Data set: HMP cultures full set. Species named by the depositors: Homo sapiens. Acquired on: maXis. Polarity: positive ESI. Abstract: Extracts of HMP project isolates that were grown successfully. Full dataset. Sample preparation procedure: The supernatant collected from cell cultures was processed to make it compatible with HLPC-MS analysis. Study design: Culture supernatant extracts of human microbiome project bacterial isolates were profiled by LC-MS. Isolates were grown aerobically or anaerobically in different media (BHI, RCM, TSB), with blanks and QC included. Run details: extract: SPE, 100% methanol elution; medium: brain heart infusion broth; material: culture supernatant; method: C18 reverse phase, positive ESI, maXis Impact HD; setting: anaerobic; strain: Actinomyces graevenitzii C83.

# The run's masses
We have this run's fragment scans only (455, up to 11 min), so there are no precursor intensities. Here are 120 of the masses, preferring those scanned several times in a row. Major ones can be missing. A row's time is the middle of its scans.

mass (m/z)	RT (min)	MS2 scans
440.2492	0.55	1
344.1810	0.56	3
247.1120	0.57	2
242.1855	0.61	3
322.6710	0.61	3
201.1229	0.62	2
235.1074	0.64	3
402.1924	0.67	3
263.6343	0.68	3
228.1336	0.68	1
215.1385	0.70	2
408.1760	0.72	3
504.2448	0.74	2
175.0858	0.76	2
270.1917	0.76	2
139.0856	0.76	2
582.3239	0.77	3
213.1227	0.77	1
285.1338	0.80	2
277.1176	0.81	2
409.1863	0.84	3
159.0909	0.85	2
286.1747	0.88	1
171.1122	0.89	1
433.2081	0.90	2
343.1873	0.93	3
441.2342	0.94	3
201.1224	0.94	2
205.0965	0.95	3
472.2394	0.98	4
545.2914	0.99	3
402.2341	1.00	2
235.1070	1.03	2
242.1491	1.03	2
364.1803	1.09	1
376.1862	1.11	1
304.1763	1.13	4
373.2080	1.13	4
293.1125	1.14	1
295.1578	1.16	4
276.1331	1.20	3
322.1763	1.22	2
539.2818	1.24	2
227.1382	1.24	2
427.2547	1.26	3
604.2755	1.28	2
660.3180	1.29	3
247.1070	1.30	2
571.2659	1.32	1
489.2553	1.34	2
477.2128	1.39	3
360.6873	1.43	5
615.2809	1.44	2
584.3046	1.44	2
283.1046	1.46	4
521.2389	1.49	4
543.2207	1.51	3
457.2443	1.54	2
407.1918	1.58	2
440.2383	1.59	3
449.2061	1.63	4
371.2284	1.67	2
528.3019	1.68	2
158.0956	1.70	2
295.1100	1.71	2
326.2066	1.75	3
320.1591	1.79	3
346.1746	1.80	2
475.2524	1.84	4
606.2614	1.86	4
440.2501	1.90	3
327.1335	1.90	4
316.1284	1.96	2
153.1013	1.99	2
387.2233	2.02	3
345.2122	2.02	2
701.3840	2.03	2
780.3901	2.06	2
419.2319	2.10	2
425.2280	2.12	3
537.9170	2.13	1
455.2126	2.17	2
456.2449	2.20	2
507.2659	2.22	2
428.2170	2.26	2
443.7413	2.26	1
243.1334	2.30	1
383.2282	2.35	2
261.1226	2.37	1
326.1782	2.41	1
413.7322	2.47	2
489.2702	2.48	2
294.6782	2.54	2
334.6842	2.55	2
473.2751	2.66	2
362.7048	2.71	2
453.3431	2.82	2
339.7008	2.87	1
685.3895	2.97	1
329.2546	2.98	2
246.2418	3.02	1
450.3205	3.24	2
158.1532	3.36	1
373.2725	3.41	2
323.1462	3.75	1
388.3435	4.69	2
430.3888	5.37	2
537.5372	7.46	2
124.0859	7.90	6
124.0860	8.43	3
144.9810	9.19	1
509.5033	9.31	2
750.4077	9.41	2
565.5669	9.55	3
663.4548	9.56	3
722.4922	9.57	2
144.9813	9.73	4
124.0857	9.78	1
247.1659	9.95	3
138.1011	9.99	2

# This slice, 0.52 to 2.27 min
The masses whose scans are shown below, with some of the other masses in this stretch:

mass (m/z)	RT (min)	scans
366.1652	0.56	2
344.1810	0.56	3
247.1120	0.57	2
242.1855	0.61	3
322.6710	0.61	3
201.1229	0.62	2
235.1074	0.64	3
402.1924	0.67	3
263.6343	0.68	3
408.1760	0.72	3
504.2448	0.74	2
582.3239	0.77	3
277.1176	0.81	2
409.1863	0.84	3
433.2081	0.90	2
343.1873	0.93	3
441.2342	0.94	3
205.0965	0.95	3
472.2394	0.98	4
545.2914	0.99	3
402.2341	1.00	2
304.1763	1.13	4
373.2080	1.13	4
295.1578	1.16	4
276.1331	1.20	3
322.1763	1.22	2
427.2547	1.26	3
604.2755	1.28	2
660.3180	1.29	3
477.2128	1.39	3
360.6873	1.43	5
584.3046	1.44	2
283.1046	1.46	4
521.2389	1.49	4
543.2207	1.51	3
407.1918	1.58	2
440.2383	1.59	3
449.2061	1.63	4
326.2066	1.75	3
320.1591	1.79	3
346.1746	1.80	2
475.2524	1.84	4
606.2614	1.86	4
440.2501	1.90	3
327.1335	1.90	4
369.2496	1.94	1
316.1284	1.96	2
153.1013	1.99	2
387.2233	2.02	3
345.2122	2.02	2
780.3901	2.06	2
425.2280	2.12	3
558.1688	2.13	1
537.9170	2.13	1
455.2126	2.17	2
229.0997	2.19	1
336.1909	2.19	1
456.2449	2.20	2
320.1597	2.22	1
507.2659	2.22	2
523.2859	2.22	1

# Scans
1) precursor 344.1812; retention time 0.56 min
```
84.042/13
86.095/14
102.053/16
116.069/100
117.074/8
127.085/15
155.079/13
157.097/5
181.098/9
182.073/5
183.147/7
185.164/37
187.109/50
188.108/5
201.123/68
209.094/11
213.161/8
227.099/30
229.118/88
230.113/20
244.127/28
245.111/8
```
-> The ion is C15H26N3O6+. (p = 1.00). Likely class: Carboxylic acids and derivatives.
Peaks: m/z 245.111 C10H17N2O5+ loss of C5H9NO; m/z 244.127 C10H18N3O4+ loss of C5H8O2; m/z 230.113 C9H16N3O4+ loss of C6H10O2; m/z 229.118 C10H17N2O4+ loss of C5H9NO2; m/z 213.161 C11H21N2O2+ loss of C4H5NO4; m/z 209.094 C13H11N3+•; m/z 201.123 C9H17N2O3+ loss of C6H9NO3; m/z 188.108 C12H14NO+; m/z 187.109 C8H15N2O3+ loss of C7H11NO3; m/z 185.164 C10H21N2O+ loss of C5H5NO5; m/z 157.097 C7H13N2O2+ loss of C8H13NO4; m/z 86.095 C5H12N+

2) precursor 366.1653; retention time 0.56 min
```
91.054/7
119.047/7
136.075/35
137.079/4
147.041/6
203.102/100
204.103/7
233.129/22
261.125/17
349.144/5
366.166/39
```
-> Tentatively Val-Glu-Pro, CC(C)C(N)C(=O)NC(CCC(=O)O)C(=O)N1CCCC1C(=O)O or a related isomer (C15H25N3O6, [M+Na]+). (p = 0.55). Likely class: Carboxylic acids and derivatives. Another ion of the same compound would help confirm this.
Peaks: m/z 366.166 C15H25N3NaO6+ precursor; m/z 233.129 C13H17N2O2+; m/z 147.041 C7H8NaO2+; m/z 136.075 C8H10NO+; m/z 119.047 C6H8NaO+; m/z 91.054 C7H7+

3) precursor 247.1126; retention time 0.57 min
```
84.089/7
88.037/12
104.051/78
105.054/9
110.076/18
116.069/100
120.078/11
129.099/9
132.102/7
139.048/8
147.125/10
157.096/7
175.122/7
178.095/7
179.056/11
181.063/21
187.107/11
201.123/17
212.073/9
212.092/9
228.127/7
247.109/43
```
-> Tentatively Methionylproline, CSCCC(N)C(=O)N1CCCC1C(=O)O or a related isomer (C10H18N2O3S, [M+H]+). (p = 0.67). Likely class: Carboxylic acids and derivatives. This scan alone may not settle the call.
Peaks: m/z 247.109 C10H19N2O3S+ precursor; m/z 212.073 C10H14NO2S+ loss of H2O + NH3; m/z 201.123 C9H17N2O3+ loss of CH2S; m/z 187.107 C8H15N2O3+ loss of C2H4S; m/z 181.063 C5H13N2O3S+ loss of C5H6; m/z 157.096 C7H13N2O2+ loss of C3H6OS; m/z 132.102 C6H14NO2+ loss of C4H5NOS; m/z 116.069 C5H10NO2+ loss of C5H9NOS; m/z 104.051 C4H10NS+ loss of C6H9NO3

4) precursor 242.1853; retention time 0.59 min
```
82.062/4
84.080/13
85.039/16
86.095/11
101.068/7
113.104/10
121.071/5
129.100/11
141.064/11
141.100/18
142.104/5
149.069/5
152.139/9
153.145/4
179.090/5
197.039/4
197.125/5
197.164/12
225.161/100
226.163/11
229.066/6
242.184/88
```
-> The ion is C12H24N3O2+. This scan alone may not settle the call.

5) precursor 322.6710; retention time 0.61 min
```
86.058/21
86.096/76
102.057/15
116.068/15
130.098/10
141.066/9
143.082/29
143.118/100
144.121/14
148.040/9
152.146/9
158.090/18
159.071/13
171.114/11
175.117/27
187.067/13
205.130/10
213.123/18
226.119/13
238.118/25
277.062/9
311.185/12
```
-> By mass alone: 86.096 C5H12N+. No confident formula. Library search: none.

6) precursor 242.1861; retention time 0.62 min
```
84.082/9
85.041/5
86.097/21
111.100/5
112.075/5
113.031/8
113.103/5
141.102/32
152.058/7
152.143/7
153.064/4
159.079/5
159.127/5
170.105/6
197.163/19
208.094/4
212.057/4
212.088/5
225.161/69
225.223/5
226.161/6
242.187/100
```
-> Ion C12H24N3O2+, likely [M+H]+ of C12H23N3O2; structure open. (p = 0.79).
Peaks: m/z 242.187 C12H24N3O2+ precursor; m/z 225.161 C12H21N2O2+ loss of NH3; m/z 197.163 C11H21N2O+ loss of CH3NO; m/z 152.143 C10H18N+ loss of C2H6N2O2; m/z 141.102 C7H13N2O+ loss of C5H11NO; m/z 112.075 C6H10NO+ loss of C6H14N2O; m/z 86.097 C5H12N+ loss of C7H12N2O2

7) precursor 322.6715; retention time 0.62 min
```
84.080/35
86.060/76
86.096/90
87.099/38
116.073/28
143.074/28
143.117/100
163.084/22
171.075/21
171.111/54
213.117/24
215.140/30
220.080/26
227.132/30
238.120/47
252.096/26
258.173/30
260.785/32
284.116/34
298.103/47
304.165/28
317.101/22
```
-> By mass alone: 86.096 C5H12N+, 86.060 C4H8NO+, 84.080 C5H10N+. No confident formula. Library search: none.

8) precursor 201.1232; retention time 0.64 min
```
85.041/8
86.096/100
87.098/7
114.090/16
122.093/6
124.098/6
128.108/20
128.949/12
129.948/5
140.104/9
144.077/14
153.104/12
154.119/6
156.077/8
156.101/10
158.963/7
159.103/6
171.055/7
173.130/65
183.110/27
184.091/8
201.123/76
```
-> The ion is C9H17N2O3+. This scan alone may not settle the call. (p = 0.98).
Peaks: m/z 201.123 C9H17N2O3+ precursor; m/z 156.101 C8H14NO2+ loss of CH3NO; m/z 114.090 C6H12NO+ loss of C3H5NO2; m/z 86.096 C5H12N+ loss of C4H5NO3; m/z 85.041 C3H5N2O+ loss of C6H12O2
Ranked candidates: Serylleucine, CC(C)CC(NC(=O)C(N)CO)C(=O)O as [M+H-H2O]+: 13%; CC(C)CC1N=C(O)C(CO)N=C1O as [M+H]+: 11%; not listed: 76%

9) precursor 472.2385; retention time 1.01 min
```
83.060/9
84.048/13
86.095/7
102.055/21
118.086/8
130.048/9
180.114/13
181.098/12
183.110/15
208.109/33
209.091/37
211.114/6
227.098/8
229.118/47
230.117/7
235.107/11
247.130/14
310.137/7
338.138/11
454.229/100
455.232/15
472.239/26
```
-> Tentative composition C20H34N5O8+. This scan alone may not settle the call. (p = 0.70).
Peaks: m/z 472.239 C20H34N5O8+ precursor; m/z 454.229 C20H32N5O7+ loss of H2O; m/z 338.138 C18H18N4O3+•; m/z 247.130 C13H17N3O2+•; m/z 235.107 C12H15N2O3+; m/z 230.117 C14H16NO2+; m/z 229.118 C10H17N2O4+; m/z 227.098 C5H15N4O6+; m/z 209.091 C10H13N2O3+; m/z 183.110 C7H13N5O+•; m/z 181.098 C9H13N2O2+; m/z 180.114 C11H16O2+•; m/z 118.086 C5H12NO2+; m/z 102.055 C4H8NO2+; m/z 86.095 C5H12N+; m/z 83.060 C4H7N2+

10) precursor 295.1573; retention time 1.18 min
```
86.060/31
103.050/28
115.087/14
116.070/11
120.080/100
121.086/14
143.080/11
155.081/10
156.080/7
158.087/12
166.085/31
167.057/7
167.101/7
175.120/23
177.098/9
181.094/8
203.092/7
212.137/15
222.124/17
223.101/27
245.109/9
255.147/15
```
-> By mass alone: 115.087 C5H11N2O+, 86.060 C4H8NO+. No confident formula. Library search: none.

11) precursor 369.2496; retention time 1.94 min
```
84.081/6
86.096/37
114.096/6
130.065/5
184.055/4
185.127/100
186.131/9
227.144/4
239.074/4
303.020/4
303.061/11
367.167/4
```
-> Tentative composition C18H33N4O4+. (p = 0.83).
Peaks: m/z 227.144 C16H19O+; m/z 185.127 C9H17N2O2+ loss of C9H16N2O2; m/z 130.065 C9H8N+; m/z 86.096 C5H12N+; m/z 84.081 C5H10N+

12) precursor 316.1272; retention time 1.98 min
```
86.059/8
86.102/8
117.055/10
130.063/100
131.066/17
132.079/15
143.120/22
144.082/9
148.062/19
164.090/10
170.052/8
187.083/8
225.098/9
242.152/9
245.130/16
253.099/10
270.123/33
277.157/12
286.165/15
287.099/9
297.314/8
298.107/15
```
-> Tentative composition C16H18N3O4+. This scan alone may not settle the call.

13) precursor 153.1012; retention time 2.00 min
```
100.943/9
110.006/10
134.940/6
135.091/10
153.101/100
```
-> Tentative composition C8H13N2O+. This scan alone may not settle the call.

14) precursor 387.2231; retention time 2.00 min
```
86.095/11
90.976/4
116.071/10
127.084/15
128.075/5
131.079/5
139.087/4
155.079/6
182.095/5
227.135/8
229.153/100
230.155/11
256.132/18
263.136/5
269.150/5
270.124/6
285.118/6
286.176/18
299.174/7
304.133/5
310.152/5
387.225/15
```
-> Tentative composition C17H31N4O6+. (p = 0.63).
Peaks: m/z 387.225 C17H31N4O6+ precursor; m/z 286.176 C13H24N3O4+ loss of C4H7NO2; m/z 285.118 C11H17N4O5+ loss of C6H14O; m/z 270.124 C15H16N3O2+; m/z 269.150 C13H21N2O4+ loss of C4H10N2O2; m/z 256.132 C16H18NO2+; m/z 229.153 C11H21N2O3+ loss of C6H10N2O3; m/z 227.135 C6H19N4O5+ loss of C11H12O; m/z 182.095 C13H12N+; m/z 139.087 C7H11N2O+; m/z 116.071 C5H10NO2+; m/z 86.095 C5H12N+

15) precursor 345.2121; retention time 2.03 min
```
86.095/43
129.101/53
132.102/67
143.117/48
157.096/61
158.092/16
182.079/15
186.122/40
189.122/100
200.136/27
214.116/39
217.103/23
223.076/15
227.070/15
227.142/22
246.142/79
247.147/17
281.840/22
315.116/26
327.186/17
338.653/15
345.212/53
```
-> Tentative composition C15H29N4O5+. This scan alone may not settle the call. (p = 0.80).
Peaks: m/z 345.212 C15H29N4O5+ precursor; m/z 246.142 C10H20N3O4+ loss of C5H9NO; m/z 227.142 C14H17N3+•; m/z 214.116 C9H16N3O3+ loss of C6H13NO2; m/z 189.122 C8H17N2O3+ loss of C7H12N2O2; m/z 186.122 C8H16N3O2+ loss of C7H13NO3; m/z 182.079 C7H10N4O2+•; m/z 158.092 C6H12N3O2+ loss of C9H17NO3; m/z 157.096 C7H13N2O2+ loss of C8H16N2O3; m/z 143.117 C7H15N2O+; m/z 132.102 C6H14NO2+; m/z 129.101 C6H13N2O+
Ranked candidates for C15H28N4O5 [M+H]+: Asn-Val-Leu, CC(C)CC(NC(=O)C(NC(=O)C(N)CC(N)=O)C(C)C)C(=O)O: 10%; Asn-Val-Ile, CCC(C)C(NC(=O)C(NC(=O)C(N)CC(N)=O)C(C)C)C(=O)O: 9%; not listed: 81%

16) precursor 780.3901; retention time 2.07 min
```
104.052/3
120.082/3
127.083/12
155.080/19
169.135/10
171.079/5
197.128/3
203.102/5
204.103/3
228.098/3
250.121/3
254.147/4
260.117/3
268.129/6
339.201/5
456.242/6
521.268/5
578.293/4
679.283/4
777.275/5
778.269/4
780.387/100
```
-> Ion C34H54N9O12+, likely [M+H]+ of C34H53N9O12; structure open. This scan alone may not settle the call. (p = 0.86).
Peaks: m/z 780.387 C34H54N9O12+ precursor; m/z 679.283 C29H41N7O12+•; m/z 197.128 C10H17N2O2+; m/z 155.080 C5H9N5O+•; m/z 120.082 C8H10N+

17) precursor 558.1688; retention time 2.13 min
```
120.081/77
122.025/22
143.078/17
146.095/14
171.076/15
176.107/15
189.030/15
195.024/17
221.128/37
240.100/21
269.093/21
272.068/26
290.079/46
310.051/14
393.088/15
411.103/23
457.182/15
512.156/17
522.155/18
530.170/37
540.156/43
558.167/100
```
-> Ion C22H32N5O8S2+, likely [M+H]+ of C22H31N5O8S2; structure open. (p = 0.82).
Peaks: m/z 558.167 C22H32N5O8S2+ precursor; m/z 540.156 C22H30N5O7S2+ loss of H2O; m/z 530.170 C21H32N5O7S2+ loss of CO; m/z 457.182 C19H31N5O4S2+•; m/z 411.103 C18H23N2O5S2+ loss of C4H9N3O3; m/z 310.051 C9H16N3O5S2+; m/z 221.128 C12H17N2O2+; m/z 176.107 C11H14NO+; m/z 171.076 C7H11N2O3+; m/z 120.081 C8H10N+

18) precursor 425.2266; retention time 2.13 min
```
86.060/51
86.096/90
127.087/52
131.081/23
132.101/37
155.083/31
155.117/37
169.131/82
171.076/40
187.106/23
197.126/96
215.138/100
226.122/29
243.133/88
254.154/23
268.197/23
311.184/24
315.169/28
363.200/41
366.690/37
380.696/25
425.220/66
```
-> By mass alone: 86.096 C5H12N+, 86.060 C4H8NO+. No confident formula. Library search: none.

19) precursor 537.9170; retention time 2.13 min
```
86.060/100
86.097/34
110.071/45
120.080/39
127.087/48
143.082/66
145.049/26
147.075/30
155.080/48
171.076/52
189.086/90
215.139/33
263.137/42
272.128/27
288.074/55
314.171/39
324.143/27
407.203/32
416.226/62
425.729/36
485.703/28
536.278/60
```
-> By mass alone: 147.075 C5H11N2O3+, 127.087 C6H11N2O+, 120.080 C8H10N+, 86.097 C5H12N+, 86.060 C4H8NO+. No confident formula. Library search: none.

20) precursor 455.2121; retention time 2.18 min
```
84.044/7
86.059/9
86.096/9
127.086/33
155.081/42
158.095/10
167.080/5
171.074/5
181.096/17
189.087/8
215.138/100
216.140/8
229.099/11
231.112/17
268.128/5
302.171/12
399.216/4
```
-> Tentative composition C20H31N4O8+. (p = 0.55).
Peaks: m/z 302.171 C13H24N3O5+ loss of C7H7NO3; m/z 268.128 C12H18N3O4+ loss of C8H13NO4; m/z 231.112 C13H15N2O2+; m/z 229.099 C18H13+; m/z 215.138 C10H19N2O3+; m/z 189.087 C7H13N2O4+; m/z 181.096 C9H13N2O2+; m/z 167.080 C8H11N2O2+; m/z 158.095 C11H12N+; m/z 155.081 C7H11N2O2+; m/z 127.086 C6H11N2O+; m/z 86.096 C5H12N+; m/z 86.059 C4H8NO+; m/z 84.044 C4H6NO+
Ranked candidates for C20H30N4O8 [M+H]+: CC(C)C(NC(=O)C1CCCN1C(=O)C(CCC(=O)O)NC(=O)C1CCC(=O)N1)C(=O)O (in silico): 11%; not listed: 89%

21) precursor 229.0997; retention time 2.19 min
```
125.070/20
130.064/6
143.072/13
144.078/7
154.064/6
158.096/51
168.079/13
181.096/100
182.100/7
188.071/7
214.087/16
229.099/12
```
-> Tentatively cyclo(methionylpropyl), CSCCC1NC(=O)C2CCCN2C1=O or a related isomer (C10H16N2O2S, [M+H]+). (p = 0.61). Likely class: Carboxylic acids and derivatives.
Peaks: m/z 229.099 C10H17N2O2S+ precursor; m/z 181.096 C9H13N2O2+ loss of CH4S; m/z 143.072 C10H9N+•; m/z 130.064 C9H8N+; m/z 125.070 C6H9N2O+ loss of C4H8OS

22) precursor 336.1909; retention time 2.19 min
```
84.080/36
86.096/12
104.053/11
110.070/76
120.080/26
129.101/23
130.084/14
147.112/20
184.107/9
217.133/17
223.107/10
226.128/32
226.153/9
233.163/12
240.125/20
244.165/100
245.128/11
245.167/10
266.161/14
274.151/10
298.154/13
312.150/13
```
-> Tentatively Leu-Phe-Gly, CC(C)CC(N)C(=O)NC(Cc1ccccc1)C(=O)NCC(=O)O or a related isomer (C17H25N3O4, [M+H]+). (p = 0.52). Likely class: Polypeptides. This scan alone may not settle the call.
Peaks: m/z 266.161 C14H22N2O3+•; m/z 245.128 C14H17N2O2+ loss of C3H9NO2; m/z 244.165 C11H22N3O3+ loss of C6H4O; m/z 240.125 C15H16N2O+•; m/z 233.163 C14H21N2O+ loss of C3H5NO3; m/z 226.153 C11H20N3O2+ loss of C6H6O2; m/z 223.107 C11H15N2O3+ loss of C6H11NO; m/z 217.133 C13H17N2O+ loss of C4H9NO3; m/z 184.107 C8H14N3O2+ loss of C9H12O2; m/z 147.112 C6H15N2O2+ loss of C11H11NO2; m/z 129.101 C6H13N2O+; m/z 120.080 C8H10N+; m/z 110.070 C5H8N3+; m/z 86.096 C5H12N+; m/z 84.080 C5H10N+
Ranked candidates for C17H25N3O4 [M+H]+: Leu-Phe-Gly, CC(C)CC(N)C(=O)NC(Cc1ccccc1)C(=O)NCC(=O)O: 31%; Ile-Phe-Gly, CCC(C)C(N)C(=O)NC(Cc1ccccc1)C(=O)NCC(=O)O: 5%; not listed: 64%

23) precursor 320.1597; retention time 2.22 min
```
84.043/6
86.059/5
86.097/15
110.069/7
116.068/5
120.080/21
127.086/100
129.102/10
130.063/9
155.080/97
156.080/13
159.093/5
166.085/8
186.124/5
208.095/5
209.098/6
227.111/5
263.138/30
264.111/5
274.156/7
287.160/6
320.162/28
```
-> Likely Gly-Pro-Phe, NCC(=O)N1CCCC1C(=O)NC(Cc1ccccc1)C(=O)O or a close isomer (C16H21N3O4, [M+H]+). (p = 0.71). Likely class: Polypeptides.
Peaks: m/z 320.162 C16H22N3O4+ precursor; m/z 274.156 C15H20N3O2+ loss of CH2O2; m/z 263.138 C14H19N2O3+ loss of C2H3NO; m/z 208.095 C11H14NO3+ loss of C5H8N2O; m/z 186.124 C8H16N3O2+ loss of C8H6O2; m/z 166.085 C9H12NO2+ loss of C7H10N2O2; m/z 156.080 C11H10N+ loss of C5H12N2O4; m/z 155.080 C7H11N2O2+ loss of C9H11NO2; m/z 129.102 C6H13N2O+ loss of C10H9NO3; m/z 127.086 C6H11N2O+ loss of C10H11NO3; m/z 120.080 C8H10N+; m/z 86.097 C5H12N+; m/z 86.059 C4H8NO+

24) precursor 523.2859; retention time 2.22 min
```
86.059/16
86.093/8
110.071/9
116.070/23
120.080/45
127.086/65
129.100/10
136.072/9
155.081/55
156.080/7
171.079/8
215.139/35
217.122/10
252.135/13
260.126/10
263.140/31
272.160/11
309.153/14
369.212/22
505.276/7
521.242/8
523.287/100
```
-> Ion C24H39N6O7+, likely [M+H]+ of C24H38N6O7; structure open. This scan alone may not settle the call. (p = 0.78).
Peaks: m/z 523.287 C24H39N6O7+ precursor; m/z 505.276 C24H37N6O6+ loss of H2O; m/z 369.212 C17H29N4O5+ loss of C7H10N2O2; m/z 272.160 C12H22N3O4+; m/z 263.140 C14H19N2O3+; m/z 217.122 C14H17O2+; m/z 215.139 C10H19N2O3+; m/z 171.079 C12H11O+; m/z 156.080 C11H10N+; m/z 155.081 C7H11N2O2+; m/z 127.086 C6H11N2O+; m/z 120.080 C8H10N+; m/z 116.070 C5H10NO2+; m/z 110.071 C5H8N3+; m/z 86.059 C4H8NO+
Ranked candidates for C24H38N6O7 [M+H]+: CC(C)C(NC(=O)C1CCCN1C(=O)CNC(=O)C1CCCN1C(=O)C1CCCN1C(=O)CN)C(=O)O (in silico): 10%; not listed: 90%

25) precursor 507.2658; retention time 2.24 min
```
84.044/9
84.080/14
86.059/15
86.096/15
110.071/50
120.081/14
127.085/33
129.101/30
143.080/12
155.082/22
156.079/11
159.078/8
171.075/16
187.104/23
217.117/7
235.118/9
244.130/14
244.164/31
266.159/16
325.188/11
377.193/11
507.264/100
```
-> By mass alone: 120.081 C8H10N+, 86.096 C5H12N+, 86.059 C4H8NO+, 84.080 C5H10N+, 84.044 C4H6NO+. No confident formula. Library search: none.

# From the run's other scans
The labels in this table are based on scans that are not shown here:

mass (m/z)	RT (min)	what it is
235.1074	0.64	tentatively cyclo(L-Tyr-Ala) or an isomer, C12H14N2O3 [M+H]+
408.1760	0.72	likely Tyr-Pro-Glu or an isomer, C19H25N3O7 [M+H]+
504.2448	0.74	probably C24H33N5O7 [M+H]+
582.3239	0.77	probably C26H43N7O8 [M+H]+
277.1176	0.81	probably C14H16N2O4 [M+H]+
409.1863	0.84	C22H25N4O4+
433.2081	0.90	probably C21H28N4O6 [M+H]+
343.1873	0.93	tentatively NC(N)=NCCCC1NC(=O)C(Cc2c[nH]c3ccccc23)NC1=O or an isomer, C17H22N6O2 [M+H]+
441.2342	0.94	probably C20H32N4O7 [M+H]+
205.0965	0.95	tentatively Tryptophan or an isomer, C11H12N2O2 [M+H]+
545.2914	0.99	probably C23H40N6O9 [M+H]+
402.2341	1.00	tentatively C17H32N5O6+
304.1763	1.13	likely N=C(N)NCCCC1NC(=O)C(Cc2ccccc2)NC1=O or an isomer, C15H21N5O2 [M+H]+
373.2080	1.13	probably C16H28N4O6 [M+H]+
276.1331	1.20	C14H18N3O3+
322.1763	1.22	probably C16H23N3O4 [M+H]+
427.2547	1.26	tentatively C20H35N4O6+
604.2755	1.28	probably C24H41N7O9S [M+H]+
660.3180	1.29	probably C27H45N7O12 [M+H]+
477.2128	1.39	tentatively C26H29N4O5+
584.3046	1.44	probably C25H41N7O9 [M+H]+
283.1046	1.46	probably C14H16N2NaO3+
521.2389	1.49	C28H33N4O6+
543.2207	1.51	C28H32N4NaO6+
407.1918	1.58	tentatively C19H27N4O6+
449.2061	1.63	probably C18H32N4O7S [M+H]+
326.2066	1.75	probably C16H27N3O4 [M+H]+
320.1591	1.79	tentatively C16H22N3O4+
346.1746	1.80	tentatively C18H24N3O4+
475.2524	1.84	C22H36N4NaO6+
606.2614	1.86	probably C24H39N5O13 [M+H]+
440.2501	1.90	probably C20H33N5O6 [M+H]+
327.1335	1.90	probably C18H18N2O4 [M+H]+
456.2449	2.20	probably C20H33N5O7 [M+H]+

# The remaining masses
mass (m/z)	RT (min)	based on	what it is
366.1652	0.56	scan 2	tentatively Val-Glu-Pro or an isomer, C15H25N3O6 [M+Na]+
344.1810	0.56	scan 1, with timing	probably [M+H]+ of the molecule that gives 366.1652 (tentatively Val-Glu-Pro or an isomer)
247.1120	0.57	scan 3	tentatively Methionylproline or an isomer, C10H18N2O3S [M+H]+
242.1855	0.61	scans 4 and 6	probably C12H23N3O2 [M+H]+
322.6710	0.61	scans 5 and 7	unknown
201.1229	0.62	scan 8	probably C9H17N2O3+
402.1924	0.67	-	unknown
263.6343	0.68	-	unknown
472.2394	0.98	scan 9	tentatively C20H34N5O8+
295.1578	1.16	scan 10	unknown
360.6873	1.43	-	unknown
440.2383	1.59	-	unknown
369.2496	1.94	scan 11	tentatively C18H33N4O4+
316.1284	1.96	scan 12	tentatively C16H18N3O4+
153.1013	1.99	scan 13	tentatively C8H13N2O+
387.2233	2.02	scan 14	tentatively C17H31N4O6+
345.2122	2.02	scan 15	tentatively C15H29N4O5+
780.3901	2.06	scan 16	probably C34H53N9O12 [M+H]+
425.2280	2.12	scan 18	unknown
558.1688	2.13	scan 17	probably C22H31N5O8S2 [M+H]+
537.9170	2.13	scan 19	unknown
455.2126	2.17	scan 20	tentatively C20H31N4O8+
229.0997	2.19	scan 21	tentatively cyclo(methionylpropyl) or an isomer, C10H16N2O2S [M+H]+
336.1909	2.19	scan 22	tentatively Leu-Phe-Gly or an isomer, C17H25N3O4 [M+H]+
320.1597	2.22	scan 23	likely Gly-Pro-Phe or an isomer, C16H21N3O4 [M+H]+
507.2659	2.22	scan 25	unknown
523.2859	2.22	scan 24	probably C24H38N6O7 [M+H]+

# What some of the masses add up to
- At 0.56 min, 2 masses probably come from one molecule, tentatively Val-Glu-Pro or an isomer (C15H25N3O6): 366.1652 [M+Na]+ and 344.1810 [M+H]+.